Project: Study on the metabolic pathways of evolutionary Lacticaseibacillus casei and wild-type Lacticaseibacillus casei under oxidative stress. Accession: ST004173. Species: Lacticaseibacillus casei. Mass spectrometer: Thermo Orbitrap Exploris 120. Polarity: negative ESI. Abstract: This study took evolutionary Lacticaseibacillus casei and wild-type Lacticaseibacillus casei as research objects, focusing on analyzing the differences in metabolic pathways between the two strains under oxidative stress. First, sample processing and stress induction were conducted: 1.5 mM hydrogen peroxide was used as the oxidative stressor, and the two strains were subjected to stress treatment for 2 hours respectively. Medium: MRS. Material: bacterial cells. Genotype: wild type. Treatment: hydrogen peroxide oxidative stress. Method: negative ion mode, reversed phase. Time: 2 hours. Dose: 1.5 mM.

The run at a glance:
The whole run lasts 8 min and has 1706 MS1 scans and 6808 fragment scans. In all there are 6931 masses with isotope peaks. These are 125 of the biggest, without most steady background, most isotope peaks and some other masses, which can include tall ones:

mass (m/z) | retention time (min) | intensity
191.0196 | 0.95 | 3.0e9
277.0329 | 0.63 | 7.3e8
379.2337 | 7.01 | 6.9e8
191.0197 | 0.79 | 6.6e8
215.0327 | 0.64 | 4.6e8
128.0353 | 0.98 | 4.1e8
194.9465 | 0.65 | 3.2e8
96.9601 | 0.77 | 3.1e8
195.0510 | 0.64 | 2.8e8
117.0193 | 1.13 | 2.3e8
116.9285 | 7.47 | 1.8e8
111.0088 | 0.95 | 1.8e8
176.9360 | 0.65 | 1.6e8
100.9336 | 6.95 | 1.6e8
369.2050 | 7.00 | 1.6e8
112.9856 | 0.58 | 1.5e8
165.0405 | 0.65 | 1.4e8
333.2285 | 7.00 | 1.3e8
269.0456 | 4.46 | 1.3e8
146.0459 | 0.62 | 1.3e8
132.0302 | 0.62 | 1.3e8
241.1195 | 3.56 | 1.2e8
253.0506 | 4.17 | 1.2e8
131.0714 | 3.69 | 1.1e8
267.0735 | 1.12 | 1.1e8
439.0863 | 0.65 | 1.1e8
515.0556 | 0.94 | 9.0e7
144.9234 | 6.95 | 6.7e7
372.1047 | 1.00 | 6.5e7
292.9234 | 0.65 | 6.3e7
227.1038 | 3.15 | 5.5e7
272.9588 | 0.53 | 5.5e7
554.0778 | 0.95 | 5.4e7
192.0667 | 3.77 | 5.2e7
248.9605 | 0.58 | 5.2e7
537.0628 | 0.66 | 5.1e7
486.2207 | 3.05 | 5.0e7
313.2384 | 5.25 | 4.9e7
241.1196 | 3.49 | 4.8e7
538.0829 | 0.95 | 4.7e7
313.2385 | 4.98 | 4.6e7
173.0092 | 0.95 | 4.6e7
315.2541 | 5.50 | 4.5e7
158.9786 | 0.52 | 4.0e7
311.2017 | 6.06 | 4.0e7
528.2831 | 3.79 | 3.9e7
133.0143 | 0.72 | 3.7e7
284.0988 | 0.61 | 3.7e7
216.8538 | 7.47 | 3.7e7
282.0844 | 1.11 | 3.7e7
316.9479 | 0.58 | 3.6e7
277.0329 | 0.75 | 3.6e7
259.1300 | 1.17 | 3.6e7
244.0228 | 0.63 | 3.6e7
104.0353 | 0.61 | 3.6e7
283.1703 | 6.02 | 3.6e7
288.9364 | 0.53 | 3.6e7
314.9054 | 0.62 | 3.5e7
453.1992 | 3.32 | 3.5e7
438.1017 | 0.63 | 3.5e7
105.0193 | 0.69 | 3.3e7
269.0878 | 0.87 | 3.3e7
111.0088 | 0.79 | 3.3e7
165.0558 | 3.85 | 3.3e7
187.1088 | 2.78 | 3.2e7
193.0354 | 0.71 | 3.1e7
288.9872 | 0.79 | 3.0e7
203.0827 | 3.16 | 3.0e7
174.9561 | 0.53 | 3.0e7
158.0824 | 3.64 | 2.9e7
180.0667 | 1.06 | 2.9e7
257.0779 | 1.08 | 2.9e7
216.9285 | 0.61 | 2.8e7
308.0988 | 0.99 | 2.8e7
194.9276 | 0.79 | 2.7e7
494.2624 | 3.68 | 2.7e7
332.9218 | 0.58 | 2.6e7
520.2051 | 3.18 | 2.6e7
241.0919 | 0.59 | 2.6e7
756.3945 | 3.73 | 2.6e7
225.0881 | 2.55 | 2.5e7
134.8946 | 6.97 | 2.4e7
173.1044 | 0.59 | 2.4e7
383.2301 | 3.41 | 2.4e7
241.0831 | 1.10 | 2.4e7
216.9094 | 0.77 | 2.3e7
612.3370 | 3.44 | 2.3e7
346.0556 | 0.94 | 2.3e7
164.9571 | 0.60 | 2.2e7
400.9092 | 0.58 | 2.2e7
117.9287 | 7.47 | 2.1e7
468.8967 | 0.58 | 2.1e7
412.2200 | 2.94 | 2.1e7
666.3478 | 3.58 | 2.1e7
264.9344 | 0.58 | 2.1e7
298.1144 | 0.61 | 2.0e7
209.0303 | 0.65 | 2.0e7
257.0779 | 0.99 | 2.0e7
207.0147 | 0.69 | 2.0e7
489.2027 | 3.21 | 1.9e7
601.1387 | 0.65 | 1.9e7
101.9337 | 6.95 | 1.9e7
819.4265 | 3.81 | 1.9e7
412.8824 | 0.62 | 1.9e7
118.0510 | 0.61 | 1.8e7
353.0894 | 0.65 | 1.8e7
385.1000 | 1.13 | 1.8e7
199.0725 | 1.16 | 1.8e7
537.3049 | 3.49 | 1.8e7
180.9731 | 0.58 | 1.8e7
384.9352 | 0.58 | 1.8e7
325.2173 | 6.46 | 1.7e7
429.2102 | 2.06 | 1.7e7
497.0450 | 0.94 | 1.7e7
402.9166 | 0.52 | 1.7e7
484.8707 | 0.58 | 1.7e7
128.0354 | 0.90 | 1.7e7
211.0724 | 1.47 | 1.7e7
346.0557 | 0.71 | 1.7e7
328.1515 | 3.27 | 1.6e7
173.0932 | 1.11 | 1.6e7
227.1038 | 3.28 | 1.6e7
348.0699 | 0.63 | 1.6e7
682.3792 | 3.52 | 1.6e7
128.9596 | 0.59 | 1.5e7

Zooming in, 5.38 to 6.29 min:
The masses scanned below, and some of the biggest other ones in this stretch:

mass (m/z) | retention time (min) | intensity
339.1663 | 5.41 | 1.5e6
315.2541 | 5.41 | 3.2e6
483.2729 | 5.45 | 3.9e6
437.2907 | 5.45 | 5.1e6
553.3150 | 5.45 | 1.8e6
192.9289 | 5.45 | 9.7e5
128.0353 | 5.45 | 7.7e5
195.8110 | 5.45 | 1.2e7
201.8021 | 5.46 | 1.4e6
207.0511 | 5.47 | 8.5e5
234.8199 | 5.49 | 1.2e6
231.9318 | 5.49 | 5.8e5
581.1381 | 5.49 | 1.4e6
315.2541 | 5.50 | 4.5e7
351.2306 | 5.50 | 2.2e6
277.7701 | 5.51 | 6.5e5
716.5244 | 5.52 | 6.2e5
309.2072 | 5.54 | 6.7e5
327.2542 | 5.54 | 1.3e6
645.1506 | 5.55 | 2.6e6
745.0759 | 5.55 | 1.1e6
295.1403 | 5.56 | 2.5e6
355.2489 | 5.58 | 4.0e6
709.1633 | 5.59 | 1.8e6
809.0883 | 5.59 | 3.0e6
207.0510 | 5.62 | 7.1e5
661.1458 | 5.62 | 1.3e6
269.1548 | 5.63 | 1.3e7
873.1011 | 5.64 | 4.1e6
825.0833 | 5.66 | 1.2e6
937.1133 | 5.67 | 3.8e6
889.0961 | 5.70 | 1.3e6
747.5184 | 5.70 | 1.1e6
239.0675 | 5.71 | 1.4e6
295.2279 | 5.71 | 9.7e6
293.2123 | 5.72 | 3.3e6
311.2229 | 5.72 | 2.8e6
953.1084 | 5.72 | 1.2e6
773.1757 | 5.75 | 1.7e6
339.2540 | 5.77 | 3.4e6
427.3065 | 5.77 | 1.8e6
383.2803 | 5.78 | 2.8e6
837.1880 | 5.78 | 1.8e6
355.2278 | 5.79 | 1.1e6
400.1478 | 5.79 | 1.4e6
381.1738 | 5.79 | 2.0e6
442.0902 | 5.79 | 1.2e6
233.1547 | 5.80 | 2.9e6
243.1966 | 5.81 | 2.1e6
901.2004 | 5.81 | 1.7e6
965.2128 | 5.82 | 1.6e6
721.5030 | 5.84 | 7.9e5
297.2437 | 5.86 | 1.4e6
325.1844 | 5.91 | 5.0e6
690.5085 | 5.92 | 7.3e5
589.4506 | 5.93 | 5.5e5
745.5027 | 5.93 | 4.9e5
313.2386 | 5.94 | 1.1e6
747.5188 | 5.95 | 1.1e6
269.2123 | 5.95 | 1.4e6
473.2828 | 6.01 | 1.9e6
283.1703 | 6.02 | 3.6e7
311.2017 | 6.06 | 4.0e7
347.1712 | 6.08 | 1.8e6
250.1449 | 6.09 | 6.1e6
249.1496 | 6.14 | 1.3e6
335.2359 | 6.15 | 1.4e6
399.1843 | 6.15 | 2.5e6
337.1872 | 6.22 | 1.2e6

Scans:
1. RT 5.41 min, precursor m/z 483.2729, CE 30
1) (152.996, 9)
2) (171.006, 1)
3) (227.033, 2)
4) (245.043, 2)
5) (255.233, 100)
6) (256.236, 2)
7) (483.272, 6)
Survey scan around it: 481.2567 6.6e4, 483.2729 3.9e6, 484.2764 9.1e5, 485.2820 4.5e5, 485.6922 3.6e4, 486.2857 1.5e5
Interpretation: Lipid: LPG 16:0 (C22H45O9P, [M-H]-). The spectrum gives chain length, not branching or attachment site.
Assigned peaks: 483.272 C22H44O9P- (precursor) | 255.233 C16H31O2- | 152.996 C3H6O5P-

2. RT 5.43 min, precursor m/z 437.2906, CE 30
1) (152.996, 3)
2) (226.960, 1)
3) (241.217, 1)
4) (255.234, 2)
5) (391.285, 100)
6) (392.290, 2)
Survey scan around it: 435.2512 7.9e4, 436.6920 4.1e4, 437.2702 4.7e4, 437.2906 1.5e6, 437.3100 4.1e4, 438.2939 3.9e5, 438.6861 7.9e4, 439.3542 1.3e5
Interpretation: Composition C25H41O6-; not identified further. Confidence 1.00. Likely class: Steroids and steroid derivatives.
Assigned peaks: 391.285 C24H39O4- (CH2O2 lost)

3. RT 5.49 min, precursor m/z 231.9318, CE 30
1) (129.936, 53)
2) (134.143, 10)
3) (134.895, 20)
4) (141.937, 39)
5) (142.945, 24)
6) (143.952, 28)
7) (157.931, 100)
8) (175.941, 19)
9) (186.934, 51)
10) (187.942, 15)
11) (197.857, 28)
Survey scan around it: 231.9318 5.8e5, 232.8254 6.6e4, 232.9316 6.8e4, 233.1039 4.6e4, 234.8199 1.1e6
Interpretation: Likely inorganic or metal-containing ion. Confidence 0.80.

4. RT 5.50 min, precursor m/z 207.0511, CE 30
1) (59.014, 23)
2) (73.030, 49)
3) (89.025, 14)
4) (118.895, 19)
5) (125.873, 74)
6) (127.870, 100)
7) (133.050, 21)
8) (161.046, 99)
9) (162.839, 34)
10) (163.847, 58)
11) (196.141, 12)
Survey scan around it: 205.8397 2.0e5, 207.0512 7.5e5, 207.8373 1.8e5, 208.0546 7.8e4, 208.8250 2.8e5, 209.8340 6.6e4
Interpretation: Composition C7H11O7-; not identified further. Some main peaks are unassigned, so the spectrum may be mixed.

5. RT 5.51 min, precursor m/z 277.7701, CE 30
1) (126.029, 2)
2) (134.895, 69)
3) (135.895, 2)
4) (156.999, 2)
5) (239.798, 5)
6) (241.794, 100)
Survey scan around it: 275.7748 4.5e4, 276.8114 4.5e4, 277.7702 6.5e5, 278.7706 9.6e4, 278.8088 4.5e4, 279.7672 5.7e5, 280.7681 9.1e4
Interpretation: Likely inorganic or metal-containing ion. Confidence 0.80.

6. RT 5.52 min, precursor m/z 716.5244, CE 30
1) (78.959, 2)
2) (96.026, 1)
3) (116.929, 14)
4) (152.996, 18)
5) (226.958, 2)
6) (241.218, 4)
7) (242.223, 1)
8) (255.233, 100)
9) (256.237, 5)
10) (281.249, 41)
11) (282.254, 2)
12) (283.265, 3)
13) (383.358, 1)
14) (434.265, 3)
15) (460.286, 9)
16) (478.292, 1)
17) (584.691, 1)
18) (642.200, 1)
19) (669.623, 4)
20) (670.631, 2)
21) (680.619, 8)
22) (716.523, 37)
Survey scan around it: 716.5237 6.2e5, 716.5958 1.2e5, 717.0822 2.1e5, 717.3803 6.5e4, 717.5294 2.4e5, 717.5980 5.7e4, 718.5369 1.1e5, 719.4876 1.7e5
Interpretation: Likely formula C39H76NO8P ([M-H]-, ion C39H75NO8P-). Confidence 0.99. Likely class: Glycerophospholipids.
Ranked candidates for C39H76NO8P [M-H]-: LNAPE 16:0/N-18:1, CCCCCCCCC=CCCCCCCCC(=O)NCCOP(=O)(O)OCC(O)COC(=O)CCCCCCCCCCCCCCC: 0.24 | CCCCCCC=CCCCCCCCCCC(=O)OCC(O)COP(=O)(O)OCCNC(=O)CCCCCCCCCCCCCCC: 0.03 | something else: 0.73
Assigned peaks: 716.523 C39H75NO8P- (precursor) | 281.249 C18H33O2- | 255.233 C16H31O2- | 152.996 C3H6O5P-

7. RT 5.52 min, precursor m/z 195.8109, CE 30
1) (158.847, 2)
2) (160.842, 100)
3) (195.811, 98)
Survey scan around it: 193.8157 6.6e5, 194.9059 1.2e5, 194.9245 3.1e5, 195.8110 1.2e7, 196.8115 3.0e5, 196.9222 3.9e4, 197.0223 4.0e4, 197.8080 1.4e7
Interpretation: Likely inorganic or metal-containing ion. Confidence 0.80.

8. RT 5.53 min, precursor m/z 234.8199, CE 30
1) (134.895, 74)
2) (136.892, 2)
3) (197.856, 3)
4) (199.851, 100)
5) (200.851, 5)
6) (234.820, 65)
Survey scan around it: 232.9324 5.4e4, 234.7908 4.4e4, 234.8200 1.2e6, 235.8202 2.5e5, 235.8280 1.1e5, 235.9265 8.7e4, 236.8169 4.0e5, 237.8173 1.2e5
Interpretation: Likely inorganic or metal-containing ion. Confidence 0.80.

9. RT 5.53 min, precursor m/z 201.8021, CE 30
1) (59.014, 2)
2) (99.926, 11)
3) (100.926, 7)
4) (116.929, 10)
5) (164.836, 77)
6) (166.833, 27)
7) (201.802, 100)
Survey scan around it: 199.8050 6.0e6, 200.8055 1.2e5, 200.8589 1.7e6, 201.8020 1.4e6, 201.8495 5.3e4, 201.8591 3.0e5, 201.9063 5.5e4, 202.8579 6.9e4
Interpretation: Likely inorganic or metal-containing ion. Confidence 0.80.

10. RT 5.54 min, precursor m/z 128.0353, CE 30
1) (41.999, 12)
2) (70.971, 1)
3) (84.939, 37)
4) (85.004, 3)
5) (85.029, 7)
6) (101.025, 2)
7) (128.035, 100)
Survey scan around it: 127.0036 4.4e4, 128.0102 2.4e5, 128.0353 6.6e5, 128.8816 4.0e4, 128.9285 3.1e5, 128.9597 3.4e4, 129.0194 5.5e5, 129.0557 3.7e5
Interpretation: Composition C5H6NO3-; not identified further.

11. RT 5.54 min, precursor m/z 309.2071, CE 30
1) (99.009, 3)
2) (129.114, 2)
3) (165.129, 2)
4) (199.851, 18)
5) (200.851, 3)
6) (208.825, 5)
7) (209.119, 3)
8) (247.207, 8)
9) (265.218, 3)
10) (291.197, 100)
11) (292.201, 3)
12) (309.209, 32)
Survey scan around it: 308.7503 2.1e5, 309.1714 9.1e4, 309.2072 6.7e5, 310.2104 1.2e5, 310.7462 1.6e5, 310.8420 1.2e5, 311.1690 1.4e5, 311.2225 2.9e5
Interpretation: Tentatively the lipid FA 18:3;O2 (C18H30O4, [M-H]-). Confidence 0.50.
Assigned peaks: 309.209 C18H29O4- (precursor) | 291.197 C18H27O3- (H2O lost) | 247.207 C17H27O- (CH2O3 lost)

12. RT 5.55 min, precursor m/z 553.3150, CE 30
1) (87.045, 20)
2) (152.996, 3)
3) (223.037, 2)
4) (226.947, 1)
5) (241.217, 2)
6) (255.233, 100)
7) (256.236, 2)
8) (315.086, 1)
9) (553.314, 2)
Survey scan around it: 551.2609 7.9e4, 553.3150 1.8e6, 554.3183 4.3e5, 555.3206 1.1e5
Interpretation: Ion formula probably C26H50O10P-.
Assigned peaks: 553.314 C26H50O10P- (precursor) | 255.233 C16H31O2- | 87.045 C4H7O2-

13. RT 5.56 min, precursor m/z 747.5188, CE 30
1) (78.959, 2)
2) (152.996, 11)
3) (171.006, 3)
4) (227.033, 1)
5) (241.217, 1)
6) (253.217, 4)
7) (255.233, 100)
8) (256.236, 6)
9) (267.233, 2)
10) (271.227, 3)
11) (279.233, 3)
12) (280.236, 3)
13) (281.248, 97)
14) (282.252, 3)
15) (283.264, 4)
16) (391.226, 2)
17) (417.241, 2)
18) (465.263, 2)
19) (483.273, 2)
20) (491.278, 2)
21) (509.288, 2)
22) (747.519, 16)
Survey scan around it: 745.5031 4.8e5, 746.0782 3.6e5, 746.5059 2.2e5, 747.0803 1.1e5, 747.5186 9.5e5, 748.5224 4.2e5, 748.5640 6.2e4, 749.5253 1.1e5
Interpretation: phosphatidylglycerol (or its isomer BMP); PG 16:0_18:1; C40H77O10P; [M-H]-.
Assigned peaks: 747.519 C40H76O10P- (precursor) | 281.248 C18H33O2- | 255.233 C16H31O2- | 152.996 C3H6O5P-

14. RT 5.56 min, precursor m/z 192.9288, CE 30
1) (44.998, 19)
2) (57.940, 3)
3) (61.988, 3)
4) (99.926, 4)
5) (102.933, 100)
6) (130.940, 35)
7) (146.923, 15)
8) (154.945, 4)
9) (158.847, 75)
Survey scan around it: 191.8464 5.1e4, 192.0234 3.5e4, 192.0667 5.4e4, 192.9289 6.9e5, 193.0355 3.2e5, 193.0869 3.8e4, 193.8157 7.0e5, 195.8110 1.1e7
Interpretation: Likely inorganic or metal-containing ion. Confidence 0.80.

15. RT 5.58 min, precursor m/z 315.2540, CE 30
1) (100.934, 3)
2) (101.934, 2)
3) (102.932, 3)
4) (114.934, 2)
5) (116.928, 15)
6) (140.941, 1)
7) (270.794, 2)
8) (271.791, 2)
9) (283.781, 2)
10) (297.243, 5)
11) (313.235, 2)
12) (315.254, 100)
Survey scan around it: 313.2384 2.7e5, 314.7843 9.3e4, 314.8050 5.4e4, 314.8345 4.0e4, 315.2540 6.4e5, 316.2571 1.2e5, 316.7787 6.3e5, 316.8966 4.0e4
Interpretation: Likely formula C18H36O4 ([M-H]-, ion C18H35O4-).

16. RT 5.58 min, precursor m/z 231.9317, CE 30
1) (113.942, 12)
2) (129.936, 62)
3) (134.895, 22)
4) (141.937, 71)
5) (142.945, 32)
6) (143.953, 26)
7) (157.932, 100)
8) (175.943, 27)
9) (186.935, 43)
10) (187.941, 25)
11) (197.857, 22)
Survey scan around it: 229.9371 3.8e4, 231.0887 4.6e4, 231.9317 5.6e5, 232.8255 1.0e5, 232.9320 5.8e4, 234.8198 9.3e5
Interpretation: Likely inorganic or metal-containing ion. Confidence 0.80.

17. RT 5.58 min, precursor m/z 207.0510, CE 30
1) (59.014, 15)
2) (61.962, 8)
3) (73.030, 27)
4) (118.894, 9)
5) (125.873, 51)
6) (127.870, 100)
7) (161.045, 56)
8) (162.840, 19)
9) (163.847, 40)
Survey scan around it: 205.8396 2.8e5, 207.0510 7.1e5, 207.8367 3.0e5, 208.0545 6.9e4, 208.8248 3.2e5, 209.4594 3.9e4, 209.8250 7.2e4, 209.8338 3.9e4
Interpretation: Composition C7H11O7-; not identified further. Some main peaks are unassigned, so the spectrum may be mixed.

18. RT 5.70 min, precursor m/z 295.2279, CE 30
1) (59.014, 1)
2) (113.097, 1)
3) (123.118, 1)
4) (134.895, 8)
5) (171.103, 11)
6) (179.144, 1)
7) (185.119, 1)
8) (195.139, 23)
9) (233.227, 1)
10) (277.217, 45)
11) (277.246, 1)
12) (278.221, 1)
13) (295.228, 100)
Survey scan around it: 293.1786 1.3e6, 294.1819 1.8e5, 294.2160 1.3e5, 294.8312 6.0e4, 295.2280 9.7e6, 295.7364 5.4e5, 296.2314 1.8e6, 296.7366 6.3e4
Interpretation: Composition C18H31O3-; not identified further. Confidence 1.00. Likely class: Fatty Acyls.
Assigned peaks: 295.228 C18H31O3- (precursor) | 277.217 C18H29O2- (H2O lost) | 195.139 C12H19O2- | 171.103 C9H15O3-

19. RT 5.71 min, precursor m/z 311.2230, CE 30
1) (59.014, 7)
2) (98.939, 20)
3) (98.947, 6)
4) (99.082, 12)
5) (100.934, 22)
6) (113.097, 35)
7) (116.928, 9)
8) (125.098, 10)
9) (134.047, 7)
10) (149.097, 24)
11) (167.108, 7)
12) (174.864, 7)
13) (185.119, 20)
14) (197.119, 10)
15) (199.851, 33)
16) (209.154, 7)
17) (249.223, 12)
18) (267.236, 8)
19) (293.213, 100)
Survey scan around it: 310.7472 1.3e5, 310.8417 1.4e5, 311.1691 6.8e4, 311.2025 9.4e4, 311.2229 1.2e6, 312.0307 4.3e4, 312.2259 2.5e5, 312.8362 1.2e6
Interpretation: Likely formula C18H32O4 ([M-H]-, ion C18H31O4-). Confidence 0.98. Likely class: Fatty Acyls.
Assigned peaks: 293.213 C18H29O3- (H2O lost) | 249.223 C17H29O- (CH2O3 lost) | 209.154 C13H21O2- | 197.119 C11H17O3- | 185.119 C10H17O3- | 167.108 C10H15O2- | 149.097 C10H13O- | 125.098 C8H13O- | 113.097 C7H13O- | 99.082 C6H11O- | 59.014 C2H3O2-

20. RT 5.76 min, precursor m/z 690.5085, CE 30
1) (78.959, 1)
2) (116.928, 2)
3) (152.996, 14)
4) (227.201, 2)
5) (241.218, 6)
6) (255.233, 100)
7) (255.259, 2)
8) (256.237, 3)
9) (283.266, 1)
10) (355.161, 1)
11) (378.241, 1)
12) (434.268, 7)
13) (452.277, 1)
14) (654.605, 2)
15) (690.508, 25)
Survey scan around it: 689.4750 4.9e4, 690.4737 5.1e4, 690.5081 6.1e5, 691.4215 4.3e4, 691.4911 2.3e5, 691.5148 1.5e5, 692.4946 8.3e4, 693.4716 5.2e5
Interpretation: Composition C37H73NO8P-; not identified further. Confidence 1.00.
Assigned peaks: 690.508 C37H73NO8P- (precursor) | 434.268 C21H41NO6P- | 255.233 C16H31O2- | 241.218 C15H29O2- | 152.996 C3H6O5P-

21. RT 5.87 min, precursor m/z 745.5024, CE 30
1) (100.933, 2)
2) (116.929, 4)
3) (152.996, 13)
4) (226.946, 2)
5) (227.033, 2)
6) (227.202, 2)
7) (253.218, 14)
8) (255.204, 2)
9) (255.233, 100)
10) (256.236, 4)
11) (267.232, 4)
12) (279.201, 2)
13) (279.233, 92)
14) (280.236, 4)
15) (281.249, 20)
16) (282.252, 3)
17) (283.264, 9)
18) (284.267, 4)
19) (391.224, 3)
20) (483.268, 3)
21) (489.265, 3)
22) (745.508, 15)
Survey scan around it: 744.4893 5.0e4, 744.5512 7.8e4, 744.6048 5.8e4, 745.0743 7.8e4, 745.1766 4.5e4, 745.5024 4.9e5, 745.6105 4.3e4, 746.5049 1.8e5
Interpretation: Fragments are those of a phosphatidylglycerol (or its isomer BMP). Mass fits PG 16:0_18:2, C40H75O10P, as [M-H]-.
Assigned peaks: 745.508 C40H74O10P- (precursor) | 283.264 C18H35O2- | 281.249 C18H33O2- | 279.233 C18H31O2- | 255.233 C16H31O2- | 253.218 C16H29O2- | 152.996 C3H6O5P-

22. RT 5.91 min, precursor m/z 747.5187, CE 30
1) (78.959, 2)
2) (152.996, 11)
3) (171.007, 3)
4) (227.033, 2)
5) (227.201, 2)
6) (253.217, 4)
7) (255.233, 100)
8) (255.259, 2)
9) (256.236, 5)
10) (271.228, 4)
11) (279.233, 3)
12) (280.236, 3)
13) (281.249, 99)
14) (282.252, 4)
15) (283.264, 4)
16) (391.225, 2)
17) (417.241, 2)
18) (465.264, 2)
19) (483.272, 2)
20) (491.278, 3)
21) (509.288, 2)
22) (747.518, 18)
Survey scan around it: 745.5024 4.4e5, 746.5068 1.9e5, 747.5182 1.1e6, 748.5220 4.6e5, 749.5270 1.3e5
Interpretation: Fragments are those of a phosphatidylglycerol (or its isomer BMP). Mass fits PG 16:0_18:1, C40H77O10P, as [M-H]-.
Assigned peaks: 747.518 C40H76O10P- (precursor) | 281.249 C18H33O2- | 255.233 C16H31O2- | 152.996 C3H6O5P-

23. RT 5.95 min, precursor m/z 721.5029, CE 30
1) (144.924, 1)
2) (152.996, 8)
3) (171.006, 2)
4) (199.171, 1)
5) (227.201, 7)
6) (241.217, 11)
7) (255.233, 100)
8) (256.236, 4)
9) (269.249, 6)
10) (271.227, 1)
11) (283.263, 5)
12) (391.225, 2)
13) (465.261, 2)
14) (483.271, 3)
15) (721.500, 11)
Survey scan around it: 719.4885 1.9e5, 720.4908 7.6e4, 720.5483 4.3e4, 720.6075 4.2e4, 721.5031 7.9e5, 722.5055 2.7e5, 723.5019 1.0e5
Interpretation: PG 16:0_16:0, C38H75O10P, [M-H]-; phosphatidylglycerol (or its isomer BMP) by its class-specific fragments.
Assigned peaks: 721.500 C38H74O10P- (precursor) | 283.263 C18H35O2- | 269.249 C17H33O2- | 255.233 C16H31O2- | 241.217 C15H29O2- | 227.201 C14H27O2- | 152.996 C3H6O5P-

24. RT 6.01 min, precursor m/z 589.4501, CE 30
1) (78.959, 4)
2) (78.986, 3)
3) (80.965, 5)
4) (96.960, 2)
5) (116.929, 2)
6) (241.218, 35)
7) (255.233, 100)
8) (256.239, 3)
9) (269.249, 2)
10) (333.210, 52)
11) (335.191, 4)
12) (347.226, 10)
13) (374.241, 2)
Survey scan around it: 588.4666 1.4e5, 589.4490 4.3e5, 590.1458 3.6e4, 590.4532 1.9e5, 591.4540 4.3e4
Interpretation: Formula candidates: C35H62N2O3P-, score 0.85; C33H65O6S-, score 0.14. Top candidate: [M-H]- of C35H63N2O3P. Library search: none.

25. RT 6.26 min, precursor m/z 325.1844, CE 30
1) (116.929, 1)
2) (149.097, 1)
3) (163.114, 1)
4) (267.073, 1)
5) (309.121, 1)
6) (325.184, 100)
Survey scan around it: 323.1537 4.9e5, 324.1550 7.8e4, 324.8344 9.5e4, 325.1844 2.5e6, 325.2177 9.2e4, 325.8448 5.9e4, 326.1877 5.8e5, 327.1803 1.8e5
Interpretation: Composition C18H29O3S-; not identified further. This scan alone may not settle the call.

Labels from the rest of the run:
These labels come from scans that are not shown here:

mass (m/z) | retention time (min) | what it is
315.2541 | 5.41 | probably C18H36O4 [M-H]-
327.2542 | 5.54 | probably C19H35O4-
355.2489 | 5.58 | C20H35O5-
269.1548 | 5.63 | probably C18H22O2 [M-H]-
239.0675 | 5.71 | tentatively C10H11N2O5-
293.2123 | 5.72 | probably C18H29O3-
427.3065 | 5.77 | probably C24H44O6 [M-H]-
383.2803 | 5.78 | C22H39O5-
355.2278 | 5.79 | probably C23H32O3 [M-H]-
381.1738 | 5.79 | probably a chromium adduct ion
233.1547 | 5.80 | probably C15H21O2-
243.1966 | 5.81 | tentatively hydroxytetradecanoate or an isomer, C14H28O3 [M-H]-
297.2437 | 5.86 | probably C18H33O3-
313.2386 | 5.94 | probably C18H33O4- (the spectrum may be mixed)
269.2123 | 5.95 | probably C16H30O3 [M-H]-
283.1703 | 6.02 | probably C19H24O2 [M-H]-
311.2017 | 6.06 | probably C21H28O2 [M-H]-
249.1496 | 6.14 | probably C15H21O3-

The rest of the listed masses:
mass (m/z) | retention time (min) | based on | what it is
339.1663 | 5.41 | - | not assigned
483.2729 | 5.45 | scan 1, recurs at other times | LPG 16:0, C22H45O9P [M-H]- (perhaps background, or a peak's tail)
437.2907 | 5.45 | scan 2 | C25H41O6-
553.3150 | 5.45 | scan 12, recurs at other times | tentatively C26H50O10P- (perhaps background, or a peak's tail)
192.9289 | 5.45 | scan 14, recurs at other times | probably an inorganic or metal-containing ion (perhaps background, or a peak's tail)
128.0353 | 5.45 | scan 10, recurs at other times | probably C5H6NO3- (perhaps background, or a peak's tail)
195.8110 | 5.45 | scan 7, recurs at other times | probably an inorganic or metal-containing ion (perhaps background, or a peak's tail)
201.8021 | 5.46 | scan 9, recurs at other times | probably an inorganic or metal-containing ion (perhaps background, or a peak's tail)
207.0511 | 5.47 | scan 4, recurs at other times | probably C7H11O7- (the spectrum may be mixed) (perhaps background, or a peak's tail)
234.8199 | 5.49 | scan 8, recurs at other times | probably an inorganic or metal-containing ion (perhaps background, or a peak's tail)
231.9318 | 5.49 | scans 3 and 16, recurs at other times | probably an inorganic or metal-containing ion (perhaps background, or a peak's tail)
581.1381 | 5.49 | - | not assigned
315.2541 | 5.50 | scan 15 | probably C18H36O4 [M-H]-
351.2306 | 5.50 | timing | probably [M+Cl]- of the molecule that gives 315.2541 (C18H36O4)
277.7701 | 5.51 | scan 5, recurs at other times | probably an inorganic or metal-containing ion (perhaps background, or a peak's tail)
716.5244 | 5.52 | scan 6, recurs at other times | probably C39H76NO8P [M-H]- (perhaps background, or a peak's tail)
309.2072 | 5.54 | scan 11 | tentatively FA 18:3;O2, C18H30O4 [M-H]-
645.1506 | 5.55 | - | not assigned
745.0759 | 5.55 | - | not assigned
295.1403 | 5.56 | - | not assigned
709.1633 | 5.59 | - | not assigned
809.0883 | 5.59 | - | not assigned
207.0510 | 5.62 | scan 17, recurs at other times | probably C7H11O7- (the spectrum may be mixed) (perhaps background, or a peak's tail)
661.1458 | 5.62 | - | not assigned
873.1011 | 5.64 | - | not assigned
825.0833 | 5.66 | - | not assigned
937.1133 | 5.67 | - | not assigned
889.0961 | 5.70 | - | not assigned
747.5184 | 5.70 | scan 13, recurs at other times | PG 16:0_18:1 or its isomer BMP, C40H77O10P [M-H]- (perhaps background, or a peak's tail)
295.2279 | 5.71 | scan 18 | C18H31O3-
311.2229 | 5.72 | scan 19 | probably C18H32O4 [M-H]-
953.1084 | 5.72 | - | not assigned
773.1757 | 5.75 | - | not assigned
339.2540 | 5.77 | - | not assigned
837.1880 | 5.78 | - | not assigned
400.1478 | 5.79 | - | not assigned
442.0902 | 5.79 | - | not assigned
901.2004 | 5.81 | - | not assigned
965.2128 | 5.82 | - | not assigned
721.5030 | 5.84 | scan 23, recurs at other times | PG 16:0_16:0 or its isomer BMP, C38H75O10P [M-H]- (perhaps background, or a peak's tail)
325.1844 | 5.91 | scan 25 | probably C18H29O3S-
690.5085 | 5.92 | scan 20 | C37H73NO8P-
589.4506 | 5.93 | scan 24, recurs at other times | not assigned (perhaps background, or a peak's tail)
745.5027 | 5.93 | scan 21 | PG 16:0_18:2 or its isomer BMP, C40H75O10P [M-H]-
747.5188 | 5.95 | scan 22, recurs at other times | PG 16:0_18:1 or its isomer BMP, C40H77O10P [M-H]- (perhaps background, or a peak's tail)
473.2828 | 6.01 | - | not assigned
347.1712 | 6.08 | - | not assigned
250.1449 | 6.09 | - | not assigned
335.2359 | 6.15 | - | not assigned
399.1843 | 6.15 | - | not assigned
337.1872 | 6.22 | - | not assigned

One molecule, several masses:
- At 5.50 min, 2 masses probably come from one molecule, C18H36O4: 315.2541 [M-H]- and 351.2306 [M+Cl]-.